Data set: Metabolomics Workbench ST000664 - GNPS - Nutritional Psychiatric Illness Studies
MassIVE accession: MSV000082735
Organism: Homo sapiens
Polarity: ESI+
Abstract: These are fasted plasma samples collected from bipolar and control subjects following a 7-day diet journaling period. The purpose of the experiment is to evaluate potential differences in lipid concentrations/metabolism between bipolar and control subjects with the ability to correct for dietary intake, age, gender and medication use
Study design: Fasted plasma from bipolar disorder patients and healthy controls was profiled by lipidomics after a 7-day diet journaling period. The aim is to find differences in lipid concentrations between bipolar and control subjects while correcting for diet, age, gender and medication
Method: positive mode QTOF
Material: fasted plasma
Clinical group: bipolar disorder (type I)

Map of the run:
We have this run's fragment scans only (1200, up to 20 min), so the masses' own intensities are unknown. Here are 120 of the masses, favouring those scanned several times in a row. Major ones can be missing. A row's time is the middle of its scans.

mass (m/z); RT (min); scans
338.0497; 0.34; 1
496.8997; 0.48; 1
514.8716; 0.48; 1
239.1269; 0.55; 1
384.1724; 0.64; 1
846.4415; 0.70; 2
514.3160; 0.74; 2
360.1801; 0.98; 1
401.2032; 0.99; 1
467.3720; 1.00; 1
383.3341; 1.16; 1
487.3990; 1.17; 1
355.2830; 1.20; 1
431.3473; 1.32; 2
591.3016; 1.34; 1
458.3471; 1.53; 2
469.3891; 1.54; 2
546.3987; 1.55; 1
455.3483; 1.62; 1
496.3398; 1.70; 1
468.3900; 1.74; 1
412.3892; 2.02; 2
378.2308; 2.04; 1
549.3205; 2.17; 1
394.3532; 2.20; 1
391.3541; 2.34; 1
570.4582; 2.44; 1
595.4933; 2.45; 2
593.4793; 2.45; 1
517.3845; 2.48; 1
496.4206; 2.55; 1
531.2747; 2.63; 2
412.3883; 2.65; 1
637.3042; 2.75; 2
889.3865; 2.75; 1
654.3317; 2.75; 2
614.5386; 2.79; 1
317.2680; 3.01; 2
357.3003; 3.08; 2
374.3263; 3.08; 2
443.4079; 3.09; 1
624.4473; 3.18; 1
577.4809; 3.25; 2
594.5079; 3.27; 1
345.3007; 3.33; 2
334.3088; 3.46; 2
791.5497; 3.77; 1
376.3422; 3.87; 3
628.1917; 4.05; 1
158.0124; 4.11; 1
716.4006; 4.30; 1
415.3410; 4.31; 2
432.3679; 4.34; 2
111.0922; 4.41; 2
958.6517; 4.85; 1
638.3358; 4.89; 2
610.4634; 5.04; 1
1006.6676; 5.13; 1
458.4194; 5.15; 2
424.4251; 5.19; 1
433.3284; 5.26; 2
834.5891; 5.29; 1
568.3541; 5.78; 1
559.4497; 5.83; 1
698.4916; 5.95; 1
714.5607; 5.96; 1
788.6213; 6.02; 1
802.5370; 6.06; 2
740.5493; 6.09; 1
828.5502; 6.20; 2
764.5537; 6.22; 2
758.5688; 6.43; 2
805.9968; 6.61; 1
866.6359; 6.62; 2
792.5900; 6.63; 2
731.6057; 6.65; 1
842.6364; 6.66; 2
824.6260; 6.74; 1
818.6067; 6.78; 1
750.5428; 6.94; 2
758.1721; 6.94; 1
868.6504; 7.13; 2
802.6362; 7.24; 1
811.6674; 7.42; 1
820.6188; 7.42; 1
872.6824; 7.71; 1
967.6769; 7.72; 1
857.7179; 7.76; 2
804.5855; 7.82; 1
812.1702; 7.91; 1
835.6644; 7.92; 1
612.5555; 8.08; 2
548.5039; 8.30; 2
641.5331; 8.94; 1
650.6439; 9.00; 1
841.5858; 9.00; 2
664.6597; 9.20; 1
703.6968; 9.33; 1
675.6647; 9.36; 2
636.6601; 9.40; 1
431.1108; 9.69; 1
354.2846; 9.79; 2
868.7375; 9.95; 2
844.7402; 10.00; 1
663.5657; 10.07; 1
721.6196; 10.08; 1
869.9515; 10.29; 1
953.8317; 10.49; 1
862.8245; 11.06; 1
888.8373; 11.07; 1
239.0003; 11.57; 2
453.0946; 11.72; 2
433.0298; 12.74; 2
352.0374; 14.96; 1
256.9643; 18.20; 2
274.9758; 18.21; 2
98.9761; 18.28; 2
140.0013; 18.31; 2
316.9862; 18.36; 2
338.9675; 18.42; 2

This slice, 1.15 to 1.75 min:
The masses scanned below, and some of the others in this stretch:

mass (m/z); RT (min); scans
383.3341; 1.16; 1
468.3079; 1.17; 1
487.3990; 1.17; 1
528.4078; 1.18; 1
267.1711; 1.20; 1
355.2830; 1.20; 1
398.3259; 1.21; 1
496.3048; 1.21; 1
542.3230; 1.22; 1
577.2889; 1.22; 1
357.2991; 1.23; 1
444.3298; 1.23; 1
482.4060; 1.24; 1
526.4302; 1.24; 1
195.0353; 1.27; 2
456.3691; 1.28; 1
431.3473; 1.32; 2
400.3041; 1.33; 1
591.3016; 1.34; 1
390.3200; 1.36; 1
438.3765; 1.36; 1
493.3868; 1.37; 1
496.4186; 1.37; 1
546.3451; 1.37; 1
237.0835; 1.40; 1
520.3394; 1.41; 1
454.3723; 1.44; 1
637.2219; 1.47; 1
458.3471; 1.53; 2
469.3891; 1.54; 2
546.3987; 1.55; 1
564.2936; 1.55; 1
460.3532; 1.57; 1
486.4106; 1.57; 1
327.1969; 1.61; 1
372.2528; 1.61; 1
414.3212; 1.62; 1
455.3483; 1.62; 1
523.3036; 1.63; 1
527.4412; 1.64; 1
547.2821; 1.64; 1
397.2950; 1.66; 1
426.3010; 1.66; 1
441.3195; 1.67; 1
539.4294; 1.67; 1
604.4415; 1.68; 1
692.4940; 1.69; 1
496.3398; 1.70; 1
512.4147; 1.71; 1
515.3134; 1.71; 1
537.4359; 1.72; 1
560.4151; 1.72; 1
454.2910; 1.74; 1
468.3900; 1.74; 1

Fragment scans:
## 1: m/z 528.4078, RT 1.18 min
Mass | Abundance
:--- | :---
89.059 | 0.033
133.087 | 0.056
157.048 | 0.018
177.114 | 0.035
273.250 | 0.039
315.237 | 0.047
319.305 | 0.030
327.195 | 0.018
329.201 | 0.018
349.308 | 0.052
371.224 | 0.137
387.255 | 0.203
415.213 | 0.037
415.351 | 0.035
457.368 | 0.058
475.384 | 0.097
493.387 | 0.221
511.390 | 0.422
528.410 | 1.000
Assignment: Best ion formula, uncertain: C26H58NO9+. A better scan would help confirm this.

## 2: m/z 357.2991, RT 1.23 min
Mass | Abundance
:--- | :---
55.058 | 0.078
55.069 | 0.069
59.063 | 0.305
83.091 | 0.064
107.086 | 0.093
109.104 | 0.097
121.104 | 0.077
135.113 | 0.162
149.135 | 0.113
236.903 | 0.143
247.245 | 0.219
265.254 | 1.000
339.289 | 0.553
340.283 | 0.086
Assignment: Precursor loses H2O to 339.289. Likely formula C21H40O4 ([M+H]+, ion C21H41O4+). Estimated probability 0.92. Class: Glycerolipids. A better scan would help confirm this.

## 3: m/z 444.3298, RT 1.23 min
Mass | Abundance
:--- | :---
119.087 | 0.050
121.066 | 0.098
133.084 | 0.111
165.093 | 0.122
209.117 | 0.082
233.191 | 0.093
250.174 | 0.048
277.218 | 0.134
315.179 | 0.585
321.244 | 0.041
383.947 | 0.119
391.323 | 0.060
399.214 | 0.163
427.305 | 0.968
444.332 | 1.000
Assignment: Precursor loses NH3 to 427.305. Tentatively CC(C)(C)CC(C)(C)c1ccc(OCCOCCOCCOCCOCCO)cc1 (C24H42O6, [M+NH4]+). Estimated probability 0.69. Class: Benzene and substituted derivatives. A better scan would help confirm this.
Structure candidates for C24H42O6 [M+NH4]+, most likely first: CC(C)(C)CC(C)(C)c1ccc(OCCOCCOCCOCCOCCO)cc1 69%; CCCCCC(C)(C)c1ccc(OCCOCCOCCOCCOCCO)cc1 3%; none of these 28%

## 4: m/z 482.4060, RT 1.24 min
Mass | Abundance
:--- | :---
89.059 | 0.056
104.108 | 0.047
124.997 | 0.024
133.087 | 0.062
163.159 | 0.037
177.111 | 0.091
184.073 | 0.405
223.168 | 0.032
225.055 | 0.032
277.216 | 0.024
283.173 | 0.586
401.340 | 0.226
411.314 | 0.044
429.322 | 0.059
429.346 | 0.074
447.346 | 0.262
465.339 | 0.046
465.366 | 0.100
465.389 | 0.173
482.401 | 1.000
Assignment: By mass alone: 104.108 C5H14NO+, 89.059 C4H9O2+. No formula scored well. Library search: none.

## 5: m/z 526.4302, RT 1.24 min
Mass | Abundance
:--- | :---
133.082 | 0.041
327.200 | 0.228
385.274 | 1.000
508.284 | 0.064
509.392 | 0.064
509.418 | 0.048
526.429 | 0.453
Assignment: Best ion formula, uncertain: C27H60NO8+.

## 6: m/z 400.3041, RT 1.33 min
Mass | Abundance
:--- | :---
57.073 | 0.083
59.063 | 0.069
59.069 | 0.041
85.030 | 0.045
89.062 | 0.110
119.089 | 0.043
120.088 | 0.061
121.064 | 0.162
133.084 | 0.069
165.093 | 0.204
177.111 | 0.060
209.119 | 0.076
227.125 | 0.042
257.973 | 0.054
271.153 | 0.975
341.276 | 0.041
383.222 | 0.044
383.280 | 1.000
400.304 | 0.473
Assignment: Precursor loses NH3 to 383.280. Tentatively Triton X-45(n=4), CC(C)(C)CC(C)(C)c1ccc(OCCOCCOCCOCCO)cc1 (C22H38O5, [M+NH4]+). A better scan would help confirm this. Estimated probability 0.53.
Structure candidates for C22H38O5 [M+NH4]+, most likely first: Triton X-45(n=4), CC(C)(C)CC(C)(C)c1ccc(OCCOCCOCCOCCO)cc1 53%; none of these 47%

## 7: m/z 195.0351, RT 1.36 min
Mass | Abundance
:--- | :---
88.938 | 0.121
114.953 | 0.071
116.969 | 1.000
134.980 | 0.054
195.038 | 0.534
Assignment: Reads as inorganic or metal-containing ion. Estimated probability 0.80.

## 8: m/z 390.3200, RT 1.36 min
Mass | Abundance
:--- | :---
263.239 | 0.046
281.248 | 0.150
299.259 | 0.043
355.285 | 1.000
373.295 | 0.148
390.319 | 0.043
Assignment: Precursor loses NH3 to 373.295, H2O + NH3 to 355.285. Likely formula C21H40O5 ([M+NH4]+, ion C21H44NO5+). Estimated probability 0.99. Class: Glycerolipids.

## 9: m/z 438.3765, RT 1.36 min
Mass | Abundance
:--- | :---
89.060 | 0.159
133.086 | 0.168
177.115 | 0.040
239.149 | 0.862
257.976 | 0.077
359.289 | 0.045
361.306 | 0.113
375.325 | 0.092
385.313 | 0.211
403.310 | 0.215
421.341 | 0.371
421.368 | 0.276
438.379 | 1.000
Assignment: Best ion formula, uncertain: C23H52NO6+. A better scan would help confirm this.

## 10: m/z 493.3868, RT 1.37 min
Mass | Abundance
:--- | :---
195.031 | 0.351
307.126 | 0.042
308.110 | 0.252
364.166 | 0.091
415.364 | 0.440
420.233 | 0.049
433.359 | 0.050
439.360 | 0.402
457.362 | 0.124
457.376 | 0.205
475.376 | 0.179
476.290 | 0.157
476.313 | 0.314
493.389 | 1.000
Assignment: Precursor loses H2O to 475.376. Best ion formula, uncertain: C30H53O5+. A better scan would help confirm this.

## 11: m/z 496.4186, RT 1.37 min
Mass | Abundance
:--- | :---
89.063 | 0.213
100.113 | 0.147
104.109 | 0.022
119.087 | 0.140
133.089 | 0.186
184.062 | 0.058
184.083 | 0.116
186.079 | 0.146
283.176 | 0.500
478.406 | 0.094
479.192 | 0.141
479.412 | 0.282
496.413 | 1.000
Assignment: Precursor loses H2O to 478.406. By mass alone: 100.113 C6H14N+. No formula scored well. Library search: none.

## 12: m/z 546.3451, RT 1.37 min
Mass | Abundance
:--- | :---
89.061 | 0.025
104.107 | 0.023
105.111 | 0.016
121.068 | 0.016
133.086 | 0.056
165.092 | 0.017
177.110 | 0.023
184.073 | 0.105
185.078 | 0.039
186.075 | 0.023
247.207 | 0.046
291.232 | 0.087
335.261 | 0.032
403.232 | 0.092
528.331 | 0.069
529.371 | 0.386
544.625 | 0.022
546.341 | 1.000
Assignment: Best ion formula, uncertain: C28H51NO7P+. What was isolated is the M+2 isotope of that ion.

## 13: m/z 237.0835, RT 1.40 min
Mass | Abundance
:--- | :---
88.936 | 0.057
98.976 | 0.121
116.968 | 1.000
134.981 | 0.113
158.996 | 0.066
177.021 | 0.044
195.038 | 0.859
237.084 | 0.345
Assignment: Reads as inorganic or metal-containing ion. Estimated probability 0.93.

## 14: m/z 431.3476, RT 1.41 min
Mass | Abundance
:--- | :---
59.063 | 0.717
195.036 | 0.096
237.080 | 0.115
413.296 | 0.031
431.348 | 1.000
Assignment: Composition C23H47N2O5+; not identified further. Another ion of the same compound would help confirm this.

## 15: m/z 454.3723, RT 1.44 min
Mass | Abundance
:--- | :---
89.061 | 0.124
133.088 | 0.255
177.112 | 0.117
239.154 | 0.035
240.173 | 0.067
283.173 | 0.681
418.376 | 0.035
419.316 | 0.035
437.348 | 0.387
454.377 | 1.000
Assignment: Precursor loses NH3 to 437.348. Assigned ions: 437.348 C23H49O7+, 177.112 C8H17O4+, 89.061 C4H9O2+. Composition C23H52NO7+; not identified further. Estimated probability 1.00. Class: Organooxygen compounds.

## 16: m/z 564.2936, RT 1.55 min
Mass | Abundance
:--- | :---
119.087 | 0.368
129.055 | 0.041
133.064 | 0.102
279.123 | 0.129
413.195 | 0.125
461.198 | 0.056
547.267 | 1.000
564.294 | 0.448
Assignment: Precursor loses NH3 to 547.267. Fragments: 547.267 C33H39O7+, 413.195 C24H29O6+, 279.123 C15H19O5+, 119.087 C9H11+. Best ion formula, uncertain: C33H42NO7+. Estimated probability 0.57.

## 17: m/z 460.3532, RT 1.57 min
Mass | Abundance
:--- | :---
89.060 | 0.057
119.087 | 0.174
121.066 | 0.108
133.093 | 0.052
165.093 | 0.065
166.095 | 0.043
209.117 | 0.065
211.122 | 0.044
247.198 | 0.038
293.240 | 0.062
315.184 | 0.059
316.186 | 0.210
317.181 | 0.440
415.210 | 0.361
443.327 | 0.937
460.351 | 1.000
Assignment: Precursor loses NH3 to 443.327. Best ion formula, uncertain: C25H48NO6+. What was isolated is the M+2 isotope of that ion. Estimated probability 0.74.

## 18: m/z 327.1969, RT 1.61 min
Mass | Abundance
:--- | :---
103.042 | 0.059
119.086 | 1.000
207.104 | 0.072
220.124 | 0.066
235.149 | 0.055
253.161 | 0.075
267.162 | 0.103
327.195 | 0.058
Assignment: Assigned product ions: 253.161 C18H21O+, 235.149 C18H19+, 119.086 C9H11+. Best ion formula, uncertain: C21H27O3+. Estimated probability 0.68.

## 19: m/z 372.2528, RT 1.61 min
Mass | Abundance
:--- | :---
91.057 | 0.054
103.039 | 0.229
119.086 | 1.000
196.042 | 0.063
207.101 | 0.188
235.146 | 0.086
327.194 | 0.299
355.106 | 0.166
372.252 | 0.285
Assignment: Precursor loses C2H7N to 327.194. By mass alone: 119.086 C9H11+, 103.039 C4H7O3+. Candidate ion formulas, none certain: C23H34NO3+ 0.73. The first would be C23H33NO3 as [M+H]+. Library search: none.

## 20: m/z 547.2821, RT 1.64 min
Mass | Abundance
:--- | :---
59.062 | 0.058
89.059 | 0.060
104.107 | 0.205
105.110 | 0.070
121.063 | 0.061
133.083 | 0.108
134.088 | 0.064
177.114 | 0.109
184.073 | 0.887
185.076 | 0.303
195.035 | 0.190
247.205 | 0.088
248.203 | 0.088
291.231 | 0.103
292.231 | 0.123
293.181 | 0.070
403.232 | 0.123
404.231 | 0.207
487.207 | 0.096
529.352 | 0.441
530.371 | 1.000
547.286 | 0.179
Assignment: By mass alone: 104.107 C5H14NO+, 89.059 C4H9O2+. No formula scored well. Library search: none.

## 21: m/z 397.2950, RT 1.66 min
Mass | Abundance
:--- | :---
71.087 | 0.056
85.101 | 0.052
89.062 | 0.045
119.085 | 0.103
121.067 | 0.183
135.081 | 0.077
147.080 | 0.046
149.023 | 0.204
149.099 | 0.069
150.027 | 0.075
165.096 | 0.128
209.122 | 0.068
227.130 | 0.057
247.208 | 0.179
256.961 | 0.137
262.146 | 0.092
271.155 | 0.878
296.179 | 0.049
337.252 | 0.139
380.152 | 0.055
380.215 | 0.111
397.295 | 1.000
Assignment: By mass alone: 85.101 C6H13+, 71.087 C5H11+. No formula scored well. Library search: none.

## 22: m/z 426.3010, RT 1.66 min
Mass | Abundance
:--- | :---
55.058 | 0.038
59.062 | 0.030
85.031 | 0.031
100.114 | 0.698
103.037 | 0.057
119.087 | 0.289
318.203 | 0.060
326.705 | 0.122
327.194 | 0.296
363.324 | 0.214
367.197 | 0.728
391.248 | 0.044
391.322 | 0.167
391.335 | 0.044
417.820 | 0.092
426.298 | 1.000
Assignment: Best ion formula, uncertain: C27H40NO3+. A better scan would help confirm this.

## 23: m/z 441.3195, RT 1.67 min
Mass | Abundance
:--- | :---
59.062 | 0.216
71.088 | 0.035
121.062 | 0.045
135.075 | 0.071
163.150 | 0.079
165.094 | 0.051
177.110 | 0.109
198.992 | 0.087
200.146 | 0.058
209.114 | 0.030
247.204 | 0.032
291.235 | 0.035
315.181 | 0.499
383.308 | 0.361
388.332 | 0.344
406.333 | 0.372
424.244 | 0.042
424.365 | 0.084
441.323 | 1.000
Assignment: Composition C25H45O6+; not identified further. A better scan would help confirm this.

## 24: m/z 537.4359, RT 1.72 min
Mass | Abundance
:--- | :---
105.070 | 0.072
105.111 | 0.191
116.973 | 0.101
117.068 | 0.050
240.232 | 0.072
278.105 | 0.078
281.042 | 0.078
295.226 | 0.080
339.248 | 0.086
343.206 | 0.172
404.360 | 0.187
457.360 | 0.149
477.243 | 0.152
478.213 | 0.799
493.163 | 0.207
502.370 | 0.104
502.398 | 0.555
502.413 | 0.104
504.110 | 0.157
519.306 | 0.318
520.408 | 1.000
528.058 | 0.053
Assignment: Precursor loses NH3 to 520.408, H2O + NH3 to 502.398. No formula scored well. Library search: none.

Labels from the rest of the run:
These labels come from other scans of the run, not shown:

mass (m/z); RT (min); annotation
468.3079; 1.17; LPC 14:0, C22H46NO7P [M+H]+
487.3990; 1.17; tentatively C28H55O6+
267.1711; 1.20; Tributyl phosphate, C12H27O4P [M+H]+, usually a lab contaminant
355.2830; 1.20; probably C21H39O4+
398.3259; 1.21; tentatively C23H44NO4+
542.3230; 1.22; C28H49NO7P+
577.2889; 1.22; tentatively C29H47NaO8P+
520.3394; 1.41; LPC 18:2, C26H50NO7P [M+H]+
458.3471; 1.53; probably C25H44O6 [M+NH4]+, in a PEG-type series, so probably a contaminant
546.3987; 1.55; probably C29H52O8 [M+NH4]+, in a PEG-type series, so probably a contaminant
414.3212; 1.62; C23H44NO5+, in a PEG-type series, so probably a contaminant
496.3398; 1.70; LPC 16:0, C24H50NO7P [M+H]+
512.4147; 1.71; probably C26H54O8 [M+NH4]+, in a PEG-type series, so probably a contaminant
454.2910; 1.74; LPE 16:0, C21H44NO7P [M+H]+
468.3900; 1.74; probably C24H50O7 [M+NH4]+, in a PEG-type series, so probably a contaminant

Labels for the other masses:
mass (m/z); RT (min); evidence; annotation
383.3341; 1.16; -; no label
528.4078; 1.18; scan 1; tentatively C26H58NO9+
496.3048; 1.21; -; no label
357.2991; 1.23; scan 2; probably C21H40O4 [M+H]+
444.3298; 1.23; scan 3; tentatively CC(C)(C)CC(C)(C)c1ccc(OCCOCCOCCOCCOCCO)cc1, C24H42O6 [M+NH4]+, usually a lab contaminant
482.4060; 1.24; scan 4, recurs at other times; no label (perhaps background, or a peak's tail)
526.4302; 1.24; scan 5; tentatively C27H60NO8+
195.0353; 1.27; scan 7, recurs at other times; probably an inorganic or metal-containing ion (perhaps background, or a peak's tail)
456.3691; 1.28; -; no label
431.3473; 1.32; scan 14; probably C23H47N2O5+
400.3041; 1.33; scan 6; tentatively Triton X-45(n=4), C22H38O5 [M+NH4]+, usually a lab contaminant
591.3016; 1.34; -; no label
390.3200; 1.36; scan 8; probably C21H40O5 [M+NH4]+
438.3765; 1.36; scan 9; tentatively C23H52NO6+
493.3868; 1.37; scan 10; tentatively C30H53O5+
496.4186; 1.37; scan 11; no label
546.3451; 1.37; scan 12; perhaps an isotope peak of C28H51NO7P+
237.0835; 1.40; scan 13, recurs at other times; probably an inorganic or metal-containing ion (perhaps background, or a peak's tail)
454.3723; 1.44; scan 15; C23H52NO7+
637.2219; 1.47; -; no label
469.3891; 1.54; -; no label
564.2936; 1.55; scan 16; tentatively C33H42NO7+
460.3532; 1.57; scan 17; perhaps an isotope peak of C25H48NO6+
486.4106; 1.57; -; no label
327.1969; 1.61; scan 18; tentatively C21H27O3+
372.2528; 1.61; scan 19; no label
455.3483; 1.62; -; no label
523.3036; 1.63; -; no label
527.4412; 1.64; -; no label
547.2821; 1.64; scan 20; no label
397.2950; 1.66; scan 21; no label
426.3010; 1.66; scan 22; tentatively C27H40NO3+
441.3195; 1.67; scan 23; probably C25H45O6+
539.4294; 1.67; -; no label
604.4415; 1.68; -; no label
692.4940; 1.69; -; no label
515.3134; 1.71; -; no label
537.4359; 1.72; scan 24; no label
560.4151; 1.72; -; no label